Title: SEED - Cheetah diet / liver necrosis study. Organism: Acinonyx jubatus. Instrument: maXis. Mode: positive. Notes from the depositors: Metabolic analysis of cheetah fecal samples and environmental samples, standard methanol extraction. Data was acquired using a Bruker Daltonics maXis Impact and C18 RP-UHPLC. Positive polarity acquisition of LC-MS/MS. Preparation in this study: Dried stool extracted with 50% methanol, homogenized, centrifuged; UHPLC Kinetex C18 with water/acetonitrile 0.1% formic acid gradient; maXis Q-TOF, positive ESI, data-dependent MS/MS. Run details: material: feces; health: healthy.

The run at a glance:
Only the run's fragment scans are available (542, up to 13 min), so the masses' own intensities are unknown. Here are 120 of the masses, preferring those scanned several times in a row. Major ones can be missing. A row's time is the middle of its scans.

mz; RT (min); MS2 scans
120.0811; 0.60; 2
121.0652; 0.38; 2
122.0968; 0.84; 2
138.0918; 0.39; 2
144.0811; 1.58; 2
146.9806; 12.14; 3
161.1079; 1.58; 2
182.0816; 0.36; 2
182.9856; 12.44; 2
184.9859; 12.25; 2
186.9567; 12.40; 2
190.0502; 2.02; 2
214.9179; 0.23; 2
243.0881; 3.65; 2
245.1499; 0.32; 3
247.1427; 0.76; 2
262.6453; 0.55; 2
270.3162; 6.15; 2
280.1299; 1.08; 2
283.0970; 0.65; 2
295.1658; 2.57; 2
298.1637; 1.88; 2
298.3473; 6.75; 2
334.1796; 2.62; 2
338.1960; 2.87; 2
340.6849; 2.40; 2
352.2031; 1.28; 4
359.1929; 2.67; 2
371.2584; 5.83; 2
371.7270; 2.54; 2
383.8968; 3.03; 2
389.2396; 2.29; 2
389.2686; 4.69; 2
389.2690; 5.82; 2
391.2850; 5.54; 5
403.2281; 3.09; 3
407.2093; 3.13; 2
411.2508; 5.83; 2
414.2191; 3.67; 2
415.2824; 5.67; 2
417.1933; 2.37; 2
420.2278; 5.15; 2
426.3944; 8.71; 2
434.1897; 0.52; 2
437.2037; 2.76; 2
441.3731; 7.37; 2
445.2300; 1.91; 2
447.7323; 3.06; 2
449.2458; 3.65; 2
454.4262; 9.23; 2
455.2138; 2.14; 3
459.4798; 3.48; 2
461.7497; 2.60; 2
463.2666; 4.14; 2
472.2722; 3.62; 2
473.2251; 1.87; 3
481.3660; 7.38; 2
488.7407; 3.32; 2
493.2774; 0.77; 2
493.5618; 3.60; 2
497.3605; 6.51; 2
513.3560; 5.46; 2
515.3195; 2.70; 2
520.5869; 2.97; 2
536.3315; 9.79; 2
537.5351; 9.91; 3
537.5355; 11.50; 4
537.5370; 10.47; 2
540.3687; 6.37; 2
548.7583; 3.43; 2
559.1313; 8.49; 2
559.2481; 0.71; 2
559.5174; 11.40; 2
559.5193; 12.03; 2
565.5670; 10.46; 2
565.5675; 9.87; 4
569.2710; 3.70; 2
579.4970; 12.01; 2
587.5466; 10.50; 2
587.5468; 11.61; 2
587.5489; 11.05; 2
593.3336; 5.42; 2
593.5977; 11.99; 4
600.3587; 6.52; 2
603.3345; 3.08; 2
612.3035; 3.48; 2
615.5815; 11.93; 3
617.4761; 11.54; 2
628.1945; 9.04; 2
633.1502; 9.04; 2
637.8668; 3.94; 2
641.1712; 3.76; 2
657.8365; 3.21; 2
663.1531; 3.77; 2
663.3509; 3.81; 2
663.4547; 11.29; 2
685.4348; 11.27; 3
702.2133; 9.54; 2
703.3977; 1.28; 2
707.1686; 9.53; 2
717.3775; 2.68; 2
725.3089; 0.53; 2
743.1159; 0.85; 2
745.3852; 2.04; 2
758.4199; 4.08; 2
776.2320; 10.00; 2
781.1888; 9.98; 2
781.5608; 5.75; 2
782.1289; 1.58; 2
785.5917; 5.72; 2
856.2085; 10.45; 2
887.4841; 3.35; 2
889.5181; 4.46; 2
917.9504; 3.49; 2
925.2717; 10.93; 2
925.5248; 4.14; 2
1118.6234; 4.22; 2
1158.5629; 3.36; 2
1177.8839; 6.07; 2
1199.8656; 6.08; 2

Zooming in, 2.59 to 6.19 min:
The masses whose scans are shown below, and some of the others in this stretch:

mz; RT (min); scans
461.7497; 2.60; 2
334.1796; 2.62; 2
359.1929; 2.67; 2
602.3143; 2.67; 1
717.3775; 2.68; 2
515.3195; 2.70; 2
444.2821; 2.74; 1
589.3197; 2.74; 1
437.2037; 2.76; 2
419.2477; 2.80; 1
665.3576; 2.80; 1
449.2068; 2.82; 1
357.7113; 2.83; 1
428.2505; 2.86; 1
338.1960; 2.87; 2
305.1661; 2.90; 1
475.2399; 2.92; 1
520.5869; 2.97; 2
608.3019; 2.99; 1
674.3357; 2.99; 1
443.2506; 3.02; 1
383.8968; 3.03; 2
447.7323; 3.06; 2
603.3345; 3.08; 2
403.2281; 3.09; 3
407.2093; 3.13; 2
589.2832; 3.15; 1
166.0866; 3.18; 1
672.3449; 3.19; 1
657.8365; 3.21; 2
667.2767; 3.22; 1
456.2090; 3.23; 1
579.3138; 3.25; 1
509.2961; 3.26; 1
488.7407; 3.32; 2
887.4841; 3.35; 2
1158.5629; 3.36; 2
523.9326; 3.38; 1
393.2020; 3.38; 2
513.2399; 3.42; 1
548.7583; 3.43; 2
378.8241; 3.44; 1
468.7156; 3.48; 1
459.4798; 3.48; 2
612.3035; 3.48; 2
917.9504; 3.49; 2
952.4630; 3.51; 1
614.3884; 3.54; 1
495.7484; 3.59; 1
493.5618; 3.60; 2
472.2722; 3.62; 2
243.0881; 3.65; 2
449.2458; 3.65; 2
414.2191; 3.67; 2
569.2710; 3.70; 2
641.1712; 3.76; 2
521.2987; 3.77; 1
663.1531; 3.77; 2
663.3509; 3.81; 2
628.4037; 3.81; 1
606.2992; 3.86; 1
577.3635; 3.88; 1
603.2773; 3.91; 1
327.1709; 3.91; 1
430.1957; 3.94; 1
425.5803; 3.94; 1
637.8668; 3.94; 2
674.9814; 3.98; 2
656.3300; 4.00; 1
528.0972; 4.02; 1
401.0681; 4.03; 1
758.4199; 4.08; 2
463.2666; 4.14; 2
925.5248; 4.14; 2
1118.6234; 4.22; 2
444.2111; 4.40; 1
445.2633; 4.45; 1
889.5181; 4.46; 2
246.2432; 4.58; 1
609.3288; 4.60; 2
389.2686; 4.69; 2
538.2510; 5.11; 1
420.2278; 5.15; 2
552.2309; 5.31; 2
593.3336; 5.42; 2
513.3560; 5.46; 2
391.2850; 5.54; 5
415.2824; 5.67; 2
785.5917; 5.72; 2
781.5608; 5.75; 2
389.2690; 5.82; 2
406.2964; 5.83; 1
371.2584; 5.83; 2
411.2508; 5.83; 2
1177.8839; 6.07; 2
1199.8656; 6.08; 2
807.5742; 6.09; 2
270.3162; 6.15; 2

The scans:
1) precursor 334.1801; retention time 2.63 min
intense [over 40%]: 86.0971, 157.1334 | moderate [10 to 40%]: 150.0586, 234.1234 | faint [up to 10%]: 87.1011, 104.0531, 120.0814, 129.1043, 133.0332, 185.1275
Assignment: Ion C14H28N3O4S+, likely [M+H]+ of C14H27N3O4S; structure open.
Annotated peaks:
  86.0971 C5H12N+
  104.0531 C4H10NS+
  120.0814 C8H10N+
  150.0586 C5H12NO2S+
  157.1334 C8H17N2O+
  234.1234 C12H16N3O2+

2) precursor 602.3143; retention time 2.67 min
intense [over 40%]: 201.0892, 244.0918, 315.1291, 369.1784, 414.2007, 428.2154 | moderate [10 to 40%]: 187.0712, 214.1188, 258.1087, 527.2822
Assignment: Ion C25H44N7O10+, likely [M+H]+ of C25H43N7O10; structure open. Class: Polypeptides.
Annotated peaks:
  187.0712 C7H11N2O4+
  201.0892 C9H9N6+
  214.1188 C9H16N3O3+
  244.0918 C7H12N6O4+•
  258.1087 C10H16N3O5+
  315.1291 C11H23O10+
  369.1784 C16H25N4O6+
  428.2154 C18H30N5O7+
  527.2822 C23H39N6O8+ (C2H5NO2 lost)

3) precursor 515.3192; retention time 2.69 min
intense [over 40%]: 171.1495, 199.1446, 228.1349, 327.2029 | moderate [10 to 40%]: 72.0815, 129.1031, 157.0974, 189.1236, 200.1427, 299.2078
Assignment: Ion C23H43N6O7+, likely [M+H]+ of C23H42N6O7; structure open.
Annotated peaks:
  72.0815 C4H10N+
  129.1031 C6H13N2O+
  157.0974 C7H13N2O2+
  171.1495 C9H19N2O+
  189.1236 C8H17N2O3+
  199.1446 C10H19N2O2+
  228.1349 C10H18N3O3+
  299.2078 C14H27N4O3+
  327.2029 C15H27N4O4+
Structure candidates for C23H42N6O7 [M+H]+, most likely first:
  CC(NC(=O)C(NC(=O)CNC(=O)C(C)NC(=O)C(NC(=O)C(N)C(C)C)C(C)C)C(C)C)C(=O)O (in silico), p=17%
  something else, p=83%

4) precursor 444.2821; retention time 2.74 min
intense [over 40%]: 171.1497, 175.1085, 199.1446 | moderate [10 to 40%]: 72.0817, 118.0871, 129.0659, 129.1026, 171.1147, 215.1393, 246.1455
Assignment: Ion C20H38N5O6+, likely [M+H]+ of C20H37N5O6; structure open. Class: Polypeptides.
Annotated peaks:
  72.0817 C4H10N+
  118.0871 C5H12NO2+
  129.0659 C5H9N2O2+
  129.1026 C6H13N2O+
  171.1497 C9H19N2O+
  175.1085 C7H15N2O3+
  199.1446 C10H19N2O2+
  215.1393 C10H19N2O3+
  246.1455 C10H20N3O4+
Structure candidates for C20H37N5O6 [M+H]+, most likely first:
  CC(NC(=O)C(NC(=O)C(N)C(C)C)C(C)C)C(=O)NCC(=O)NC(C(=O)O)C(C)C (in silico), p=21%
  something else, p=79%

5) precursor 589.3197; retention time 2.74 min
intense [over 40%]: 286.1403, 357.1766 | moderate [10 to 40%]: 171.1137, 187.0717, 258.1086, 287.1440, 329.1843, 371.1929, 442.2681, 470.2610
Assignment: Ion C25H45N6O10+, likely [M+H]+ of C25H44N6O10; structure open. Class: Carboxylic acids and derivatives.
Annotated peaks:
  171.1137 C8H15N2O2+
  187.0717 C7H11N2O4+
  258.1086 C10H16N3O5+
  286.1403 C12H20N3O5+
  329.1843 C16H27NO6+•
  442.2681 C20H36N5O6+
  470.2610 C21H36N5O7+

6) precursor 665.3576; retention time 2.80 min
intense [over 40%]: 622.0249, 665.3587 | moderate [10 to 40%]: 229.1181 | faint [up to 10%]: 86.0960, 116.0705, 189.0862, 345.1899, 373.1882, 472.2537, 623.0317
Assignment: Small ions: 116.0705 C5H10NO2+, 86.0960 C5H12N+. Often a marker: 86.0960 (leucine or isoleucine immonium); isomers are possible.

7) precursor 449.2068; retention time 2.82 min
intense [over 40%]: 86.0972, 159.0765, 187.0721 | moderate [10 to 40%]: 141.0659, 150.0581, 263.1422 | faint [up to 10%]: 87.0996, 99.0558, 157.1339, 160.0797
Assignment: Ion C18H33N4O7S+, likely [M+H]+ of C18H32N4O7S; structure open. Class: Polypeptides.
Annotated peaks:
  86.0972 C5H12N+
  99.0558 C4H7N2O+
  141.0659 C6H9N2O2+
  150.0581 C5H12NO2S+
  157.1339 C8H17N2O+
  159.0765 C6H11N2O3+
  187.0721 C7H11N2O4+
  263.1422 C11H23N2O3S+

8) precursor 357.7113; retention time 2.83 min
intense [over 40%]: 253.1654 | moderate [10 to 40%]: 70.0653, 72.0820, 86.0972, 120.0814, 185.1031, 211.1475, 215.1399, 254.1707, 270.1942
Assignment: Small ions: 120.0814 C8H10N+, 86.0972 C5H12N+, 70.0653 C4H8N+. Often a marker: 86.0972 (leucine or isoleucine immonium), 70.0653 (proline immonium); isomers are possible.

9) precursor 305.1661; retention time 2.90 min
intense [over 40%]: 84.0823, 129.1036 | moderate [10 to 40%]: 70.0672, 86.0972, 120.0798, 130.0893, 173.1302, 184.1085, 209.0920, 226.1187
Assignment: Small ions: 86.0972 C5H12N+. Often a marker: 86.0972 (leucine or isoleucine immonium); isomers are possible.

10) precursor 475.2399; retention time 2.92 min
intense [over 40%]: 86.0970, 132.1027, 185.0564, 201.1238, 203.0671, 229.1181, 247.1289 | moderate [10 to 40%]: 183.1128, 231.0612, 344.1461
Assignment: Ion C20H35N4O9+, likely [M+H]+ of C20H34N4O9; structure open. Class: Polypeptides.
Annotated peaks:
  86.0970 C5H12N+
  132.1027 C6H14NO2+
  183.1128 C9H15N2O2+
  185.0564 C7H9N2O4+
  201.1238 C9H17N2O3+
  203.0671 C7H11N2O5+
  229.1181 C10H17N2O4+
  231.0612 C8H11N2O6+
  247.1289 C10H19N2O5+
  344.1461 C14H22N3O7+

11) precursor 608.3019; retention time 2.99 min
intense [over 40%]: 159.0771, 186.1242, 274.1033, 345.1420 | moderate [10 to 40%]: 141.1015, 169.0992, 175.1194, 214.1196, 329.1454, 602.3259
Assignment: Ion formula probably C25H43N7NaO9+. Another ion of the same compound would help confirm this.
Annotated peaks:
  159.0771 C6H11N2O3+
  175.1194 C6H15N4O2+
  186.1242 C8H16N3O2+
  214.1196 C9H16N3O3+

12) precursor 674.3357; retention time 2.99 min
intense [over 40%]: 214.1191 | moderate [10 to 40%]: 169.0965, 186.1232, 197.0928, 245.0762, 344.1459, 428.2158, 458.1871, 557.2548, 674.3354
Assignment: Ion C28H48N7O12+, likely [M+H]+ of C28H47N7O12; structure open. Class: Carboxylic acids and derivatives.
Annotated peaks:
  169.0965 C6H11N5O+•
  197.0928 C9H13N2O3+
  214.1191 C9H16N3O3+
  245.0762 C7H11N5O5+•
  344.1459 C14H22N3O7+
  428.2158 C18H30N5O7+
  674.3354 precursor

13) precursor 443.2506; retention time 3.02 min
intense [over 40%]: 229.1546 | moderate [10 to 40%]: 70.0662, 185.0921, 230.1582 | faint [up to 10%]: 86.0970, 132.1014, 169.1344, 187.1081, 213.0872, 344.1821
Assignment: Ion C20H35N4O7+, likely [M+H]+ of C20H34N4O7; structure open.
Annotated peaks:
  70.0662 C4H8N+
  86.0970 C5H12N+
  132.1014 C6H14NO2+
  169.1344 C9H17N2O+
  185.0921 C8H13N2O3+
  187.1081 C8H15N2O3+
  213.0872 C9H13N2O4+
  229.1546 C11H21N2O3+
  344.1821 C15H26N3O6+ (C5H9NO lost)
Structure candidates for C20H34N4O7 [M+H]+, most likely first:
  CC(C)CC(NC(=O)C1CCCN1C(=O)C(NC(=O)C(N)CC(=O)O)C(C)C)C(=O)O (in silico), p=7%
  CCC(C)C(NC(=O)C1CCCN1C(=O)C(NC(=O)C(N)CC(=O)O)C(C)C)C(=O)O (in silico), p=4%
  something else, p=89%

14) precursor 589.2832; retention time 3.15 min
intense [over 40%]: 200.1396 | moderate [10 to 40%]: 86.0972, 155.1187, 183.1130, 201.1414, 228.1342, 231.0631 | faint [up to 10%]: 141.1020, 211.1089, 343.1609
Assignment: Ion C24H41N6O11+, likely [M+H]+ of C24H40N6O11; structure open. Class: Carboxylic acids and derivatives.
Annotated peaks:
  86.0972 C5H12N+
  141.1020 C7H13N2O+
  155.1187 C8H15N2O+
  183.1130 C9H15N2O2+
  200.1396 C9H18N3O2+
  211.1089 C10H15N2O3+
  228.1342 C10H18N3O3+
  231.0631 C9H7N6O2+
Structure candidates for C24H40N6O11 [M+H]+, most likely first:
  CCC(C)C(NC(=O)C(N)CC(N)=O)C(=O)NC(CC(=O)O)C(=O)NC(CC(=O)O)C(=O)NC(CC(C)C)C(=O)O (in silico), p=6%
  CC(C)CC(NC(=O)C(CC(=O)O)NC(=O)C(CC(=O)O)NC(=O)C(CC(C)C)NC(=O)C(N)CC(N)=O)C(=O)O (in silico), p=4%
  something else, p=90%

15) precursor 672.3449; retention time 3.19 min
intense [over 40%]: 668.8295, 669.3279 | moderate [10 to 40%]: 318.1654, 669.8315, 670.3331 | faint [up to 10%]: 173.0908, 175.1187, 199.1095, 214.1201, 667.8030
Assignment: No annotation.

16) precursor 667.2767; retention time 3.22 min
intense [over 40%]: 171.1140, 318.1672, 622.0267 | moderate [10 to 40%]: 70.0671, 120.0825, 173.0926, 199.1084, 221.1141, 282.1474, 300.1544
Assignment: Ion formula probably C37H39N4O8+. This spectrum alone may not be enough to confirm it.
Annotated peaks:
  171.1140 C8H15N2O2+
  173.0926 C7H13N2O3+
  199.1084 C9H15N2O3+
  221.1141 C8H17N2O5+
  318.1672 C13H24N3O6+

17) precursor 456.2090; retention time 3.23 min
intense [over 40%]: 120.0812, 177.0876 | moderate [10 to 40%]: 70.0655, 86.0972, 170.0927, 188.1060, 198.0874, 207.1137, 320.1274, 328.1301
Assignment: Ion formula probably C18H34NO12+. This spectrum alone may not be enough to confirm it.

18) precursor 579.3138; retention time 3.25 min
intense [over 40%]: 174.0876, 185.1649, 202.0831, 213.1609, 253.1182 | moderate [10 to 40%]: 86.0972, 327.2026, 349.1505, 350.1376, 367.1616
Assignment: Small ions: 174.0876 C6H12N3O3+, 86.0972 C5H12N+. Formula candidates: C27H43N6O8+ 0.29.

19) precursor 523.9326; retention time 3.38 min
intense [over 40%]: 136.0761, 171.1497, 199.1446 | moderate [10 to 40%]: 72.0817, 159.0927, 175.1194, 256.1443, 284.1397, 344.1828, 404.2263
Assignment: Small ions: 171.1497 C9H19N2O+, 159.0927 C10H11N2+, 136.0761 C8H10NO+. Often a marker: 159.0927 (tryptophan immonium), 136.0761 (tyrosine immonium); isomers are possible.

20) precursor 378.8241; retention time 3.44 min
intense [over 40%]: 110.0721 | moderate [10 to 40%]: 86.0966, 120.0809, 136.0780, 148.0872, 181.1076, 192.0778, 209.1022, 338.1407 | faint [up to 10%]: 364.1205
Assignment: Small ions: 148.0872 C8H10N3+, 120.0809 C8H10N+, 86.0966 C5H12N+. Often a marker: 120.0809 (phenylalanine immonium), 86.0966 (leucine or isoleucine immonium); isomers are possible.

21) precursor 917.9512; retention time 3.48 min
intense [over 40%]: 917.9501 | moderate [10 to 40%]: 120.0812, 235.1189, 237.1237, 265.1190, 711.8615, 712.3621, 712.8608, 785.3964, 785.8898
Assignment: Small ions: 120.0812 C8H10N+. Often a marker: 120.0812 (phenylalanine immonium); isomers are possible.

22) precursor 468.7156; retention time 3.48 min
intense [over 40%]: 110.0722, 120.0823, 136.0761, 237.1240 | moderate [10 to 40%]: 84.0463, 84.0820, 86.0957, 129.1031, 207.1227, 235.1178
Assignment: Small ions: 136.0761 C8H10NO+, 129.1031 C6H13N2O+. Often a marker: 136.0761 (tyrosine immonium); isomers are possible.

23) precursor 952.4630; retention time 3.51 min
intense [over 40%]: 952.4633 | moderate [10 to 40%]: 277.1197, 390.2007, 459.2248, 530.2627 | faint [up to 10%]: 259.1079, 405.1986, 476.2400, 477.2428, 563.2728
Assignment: Ion formula probably C42H66N9O16+.
Annotated peaks:
  259.1079 C14H15N2O3+
  952.4633 precursor

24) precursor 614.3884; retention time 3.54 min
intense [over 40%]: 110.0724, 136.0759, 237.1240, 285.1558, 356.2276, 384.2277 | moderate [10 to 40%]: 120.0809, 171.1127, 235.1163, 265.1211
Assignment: Small ions: 136.0759 C8H10NO+, 120.0809 C8H10N+. Often a marker: 136.0759 (tyrosine immonium), 120.0809 (phenylalanine immonium); isomers are possible.

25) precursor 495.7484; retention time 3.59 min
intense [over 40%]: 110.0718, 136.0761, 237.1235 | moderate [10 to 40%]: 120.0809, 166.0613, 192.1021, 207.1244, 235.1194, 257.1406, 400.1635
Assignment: Small ions: 136.0761 C8H10NO+, 120.0809 C8H10N+, 110.0718 C5H8N3+. Often a marker: 136.0761 (tyrosine immonium), 120.0809 (phenylalanine immonium), 110.0718 (histidine immonium); isomers are possible.

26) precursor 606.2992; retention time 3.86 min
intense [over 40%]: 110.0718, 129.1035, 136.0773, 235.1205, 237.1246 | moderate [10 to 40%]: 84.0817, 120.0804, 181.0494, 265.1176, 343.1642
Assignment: Ion formula probably C29H44N5O7S+. This spectrum alone may not be enough to confirm it.
Annotated peaks:
  84.0817 C5H10N+
  110.0718 C5H8N3+
  120.0804 C8H10N+
  129.1035 C6H13N2O+
  181.0494 C9H9O4+
  237.1246 C12H17N2O3+
  265.1176 C11H15N5O3+•
  343.1642 C11H27N4O6S+

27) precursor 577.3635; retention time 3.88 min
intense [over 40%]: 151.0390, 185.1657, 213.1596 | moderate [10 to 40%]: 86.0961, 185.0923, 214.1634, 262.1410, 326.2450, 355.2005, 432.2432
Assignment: Small ions: 86.0961 C5H12N+. Often a marker: 86.0961 (leucine or isoleucine immonium); isomers are possible.

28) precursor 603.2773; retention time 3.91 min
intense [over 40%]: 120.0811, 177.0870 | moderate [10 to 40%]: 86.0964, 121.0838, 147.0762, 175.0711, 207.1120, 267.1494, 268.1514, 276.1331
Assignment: Small ions: 147.0762 C5H11N2O3+, 120.0811 C8H10N+, 86.0964 C5H12N+. Often a marker: 120.0811 (phenylalanine immonium), 86.0964 (leucine or isoleucine immonium); isomers are possible.

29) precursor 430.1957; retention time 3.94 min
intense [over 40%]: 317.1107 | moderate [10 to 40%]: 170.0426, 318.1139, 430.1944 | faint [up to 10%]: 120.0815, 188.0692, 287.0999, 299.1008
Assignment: Ion C20H29N3NaO6+, likely [M+Na]+ of C20H29N3O6; structure open. Class: Polypeptides.
Annotated peaks:
  120.0815 C8H10N+
  170.0426 C5H9NNaO4+
  188.0692 C9H11NNaO2+
  287.0999 C13H16N2NaO4+
  299.1008 C14H16N2NaO4+
  317.1107 C14H18N2NaO5+
  430.1944 precursor

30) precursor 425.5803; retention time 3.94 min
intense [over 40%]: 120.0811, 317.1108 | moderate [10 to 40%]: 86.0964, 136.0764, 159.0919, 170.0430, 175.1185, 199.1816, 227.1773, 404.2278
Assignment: Small ions: 159.0919 C10H11N2+, 136.0764 C8H10NO+, 120.0811 C8H10N+, 86.0964 C5H12N+. Often a marker: 159.0919 (tryptophan immonium), 136.0764 (tyrosine immonium), 120.0811 (phenylalanine immonium); isomers are possible.

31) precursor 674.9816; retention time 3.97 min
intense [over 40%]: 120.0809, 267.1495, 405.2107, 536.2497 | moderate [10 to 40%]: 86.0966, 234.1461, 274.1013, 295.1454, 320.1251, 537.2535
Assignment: Small ions: 120.0809 C8H10N+, 86.0966 C5H12N+. Often a marker: 120.0809 (phenylalanine immonium), 86.0966 (leucine or isoleucine immonium); isomers are possible.

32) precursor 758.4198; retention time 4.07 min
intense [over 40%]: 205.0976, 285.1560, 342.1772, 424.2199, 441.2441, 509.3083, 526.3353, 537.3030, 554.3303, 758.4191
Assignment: Ion C36H56N9O9+, likely [M+H]+ of C36H55N9O9; structure open. Class: Polypeptides.
Annotated peaks:
  205.0976 C11H13N2O2+
  526.3353 C24H44N7O6+
  554.3303 C25H44N7O7+
  758.4191 precursor

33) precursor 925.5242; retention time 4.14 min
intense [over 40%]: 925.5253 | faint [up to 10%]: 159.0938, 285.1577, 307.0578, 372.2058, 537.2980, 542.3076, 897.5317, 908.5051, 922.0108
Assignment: Precursor loses CO to 897.5317.

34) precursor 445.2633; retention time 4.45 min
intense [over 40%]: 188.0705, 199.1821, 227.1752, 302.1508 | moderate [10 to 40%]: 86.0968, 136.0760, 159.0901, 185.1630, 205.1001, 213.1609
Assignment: Small ions: 136.0760 C8H10NO+, 86.0968 C5H12N+. Often a marker: 136.0760 (tyrosine immonium), 86.0968 (leucine or isoleucine immonium); isomers are possible.

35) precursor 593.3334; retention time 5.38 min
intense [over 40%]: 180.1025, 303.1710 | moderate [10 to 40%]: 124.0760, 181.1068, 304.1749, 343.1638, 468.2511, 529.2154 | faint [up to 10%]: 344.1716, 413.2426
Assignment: Ion C33H45N4O6+, likely [M+H]+ of C33H44N4O6; structure open. Class: Tetrapyrroles and derivatives.
Annotated peaks:
  124.0760 C7H10NO+
  180.1025 C10H14NO2+
  303.1710 C17H23N2O3+
  468.2511 C26H34N3O5+
Structure candidates for C33H44N4O6 [M+H]+, most likely first:
  Urobilinogen, CCC1=C(C)C(Cc2[nH]c(Cc3[nH]c(CC4NC(=O)C(C)=C4CC)c(C)c3CCC(=O)O)c(CCC(=O)O)c2C)NC1=O, p=47%
  CCC1=C(C)C(Cc2[nH]c(Cc3[nH]c(CC4NC(=O)C(CC)=C4C)c(C)c3CCC(=O)O)c(CCC(=O)O)c2C)NC1=O, p=14%
  something else, p=39%

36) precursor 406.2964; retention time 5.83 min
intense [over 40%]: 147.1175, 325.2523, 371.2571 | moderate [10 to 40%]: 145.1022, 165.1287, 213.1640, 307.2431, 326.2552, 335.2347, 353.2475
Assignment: Ion C24H40NO4+, likely [M+NH4]+ of C24H36O4; structure open. Class: Steroids and steroid derivatives.
Annotated peaks:
  145.1022 C11H13+
  147.1175 C11H15+
  165.1287 C11H17O+
  213.1640 C16H21+
  307.2431 C23H31+
  325.2523 C23H33O+
  353.2475 C24H33O2+ (2 H2O + NH3 lost)
Structure candidates for C24H36O4 [M+NH4]+, most likely first:
  3,12-Diketocholanic acid, CC(CCC(=O)O)C1CCC2C3CCC4CC(=O)CCC4(C)C3CC(=O)C12C, p=45%
  3,7-Diketocholanic acid, CC(CCC(=O)O)C1CCC2C3C(=O)CC4CC(=O)CCC4(C)C3CCC12C, p=7%
  something else, p=48%

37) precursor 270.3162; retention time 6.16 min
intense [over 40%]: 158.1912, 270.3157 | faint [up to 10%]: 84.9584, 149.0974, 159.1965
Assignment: Ion formula C18H40N+; adduct and structure open. Class: Organonitrogen compounds.
Annotated peaks:
  158.1912 C10H24N+
  270.3157 precursor

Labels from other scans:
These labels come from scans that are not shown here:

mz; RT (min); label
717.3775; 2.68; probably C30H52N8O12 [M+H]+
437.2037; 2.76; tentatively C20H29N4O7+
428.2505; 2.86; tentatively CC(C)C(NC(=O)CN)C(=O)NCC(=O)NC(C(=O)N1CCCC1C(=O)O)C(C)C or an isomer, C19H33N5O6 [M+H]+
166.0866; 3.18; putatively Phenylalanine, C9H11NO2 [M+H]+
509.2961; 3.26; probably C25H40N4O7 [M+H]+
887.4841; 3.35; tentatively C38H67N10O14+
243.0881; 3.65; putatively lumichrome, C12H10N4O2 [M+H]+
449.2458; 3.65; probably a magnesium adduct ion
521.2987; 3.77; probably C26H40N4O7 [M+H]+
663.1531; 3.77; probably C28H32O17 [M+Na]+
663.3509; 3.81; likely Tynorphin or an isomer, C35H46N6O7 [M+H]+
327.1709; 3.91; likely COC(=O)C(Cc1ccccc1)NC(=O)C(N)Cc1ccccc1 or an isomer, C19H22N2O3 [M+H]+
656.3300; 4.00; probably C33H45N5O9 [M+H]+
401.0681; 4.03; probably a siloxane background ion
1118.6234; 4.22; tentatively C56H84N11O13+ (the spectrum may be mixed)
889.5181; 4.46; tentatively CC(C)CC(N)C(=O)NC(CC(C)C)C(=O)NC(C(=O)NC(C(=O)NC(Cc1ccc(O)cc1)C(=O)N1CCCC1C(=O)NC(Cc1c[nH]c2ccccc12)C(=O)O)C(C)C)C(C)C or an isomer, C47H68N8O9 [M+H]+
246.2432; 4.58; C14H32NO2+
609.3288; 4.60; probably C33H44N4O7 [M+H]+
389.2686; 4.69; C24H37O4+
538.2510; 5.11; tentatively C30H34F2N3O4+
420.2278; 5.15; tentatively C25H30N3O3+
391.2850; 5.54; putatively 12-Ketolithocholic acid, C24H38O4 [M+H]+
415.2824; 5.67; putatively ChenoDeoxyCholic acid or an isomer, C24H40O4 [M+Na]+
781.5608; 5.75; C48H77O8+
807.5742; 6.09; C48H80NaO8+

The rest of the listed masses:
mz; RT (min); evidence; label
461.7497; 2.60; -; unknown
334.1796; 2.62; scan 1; probably C14H27N3O4S [M+H]+
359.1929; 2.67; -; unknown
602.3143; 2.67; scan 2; probably C25H43N7O10 [M+H]+
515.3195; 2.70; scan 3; probably C23H42N6O7 [M+H]+
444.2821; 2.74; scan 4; probably C20H37N5O6 [M+H]+
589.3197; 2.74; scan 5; probably C25H44N6O10 [M+H]+
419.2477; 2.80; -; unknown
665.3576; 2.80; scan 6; unknown
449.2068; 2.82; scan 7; probably C18H32N4O7S [M+H]+
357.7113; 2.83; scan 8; unknown
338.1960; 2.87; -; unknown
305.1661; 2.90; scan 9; unknown
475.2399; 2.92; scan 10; probably C20H34N4O9 [M+H]+
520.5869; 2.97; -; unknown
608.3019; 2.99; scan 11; tentatively C25H43N7NaO9+
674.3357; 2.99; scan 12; probably C28H47N7O12 [M+H]+
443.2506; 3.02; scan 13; probably C20H34N4O7 [M+H]+
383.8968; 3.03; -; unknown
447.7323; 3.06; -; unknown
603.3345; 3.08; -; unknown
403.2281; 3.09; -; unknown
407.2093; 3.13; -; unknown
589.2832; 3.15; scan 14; probably C24H40N6O11 [M+H]+
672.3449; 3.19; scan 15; unknown
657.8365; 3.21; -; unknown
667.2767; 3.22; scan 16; tentatively C37H39N4O8+
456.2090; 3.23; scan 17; tentatively C18H34NO12+
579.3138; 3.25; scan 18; unknown
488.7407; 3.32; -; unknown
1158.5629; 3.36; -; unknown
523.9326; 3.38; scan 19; unknown
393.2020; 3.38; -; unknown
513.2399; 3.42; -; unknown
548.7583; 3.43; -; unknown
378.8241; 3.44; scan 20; unknown
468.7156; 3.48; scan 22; unknown
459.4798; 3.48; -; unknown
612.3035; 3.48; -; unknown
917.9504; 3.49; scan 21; unknown
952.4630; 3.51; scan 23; tentatively C42H66N9O16+
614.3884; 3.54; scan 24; unknown
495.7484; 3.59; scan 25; unknown
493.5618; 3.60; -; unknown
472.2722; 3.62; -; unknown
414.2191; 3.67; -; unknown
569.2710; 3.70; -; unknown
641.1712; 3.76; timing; probably [M+H]+ of the molecule that gives 663.1531 (C28H32O17)
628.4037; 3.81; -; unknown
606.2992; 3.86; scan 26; tentatively C29H44N5O7S+
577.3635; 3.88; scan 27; unknown
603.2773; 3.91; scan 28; unknown
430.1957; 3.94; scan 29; probably C20H29N3O6 [M+Na]+
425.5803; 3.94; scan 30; unknown
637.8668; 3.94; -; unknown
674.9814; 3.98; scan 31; unknown
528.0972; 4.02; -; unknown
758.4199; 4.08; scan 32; probably C36H55N9O9 [M+H]+
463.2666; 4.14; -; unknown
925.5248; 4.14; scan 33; unknown
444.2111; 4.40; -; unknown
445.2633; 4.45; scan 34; unknown
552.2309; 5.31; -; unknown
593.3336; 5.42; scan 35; probably C33H44N4O6 [M+H]+
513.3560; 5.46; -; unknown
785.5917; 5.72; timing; probably [2M+H]+ of the molecule that gives 415.2824 (putatively ChenoDeoxyCholic acid or an isomer)
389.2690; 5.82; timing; probably [M+H]+ of the molecule that gives 406.2964 (C24H36O4)
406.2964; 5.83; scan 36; probably C24H36O4 [M+NH4]+
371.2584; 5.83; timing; probably [M+H-H2O]+ of the molecule that gives 406.2964 (C24H36O4)
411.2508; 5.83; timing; probably [M+Na]+ of the molecule that gives 406.2964 (C24H36O4)
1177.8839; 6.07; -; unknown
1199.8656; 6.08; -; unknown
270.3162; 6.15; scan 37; C18H40N+

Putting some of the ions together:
- At 3.77 min, 2 masses probably come from one molecule, C28H32O17: 663.1531 [M+Na]+ and 641.1712 [M+H]+.
- At 5.67 min, 2 masses probably come from one molecule, putatively ChenoDeoxyCholic acid or an isomer (C24H40O4): 415.2824 [M+Na]+ and 785.5917 [2M+H]+.
- At 5.83 min, 4 masses probably come from one molecule, C24H36O4: 406.2964 [M+NH4]+, 389.2690 [M+H]+, 411.2508 [M+Na]+ and 371.2584 [M+H-H2O]+.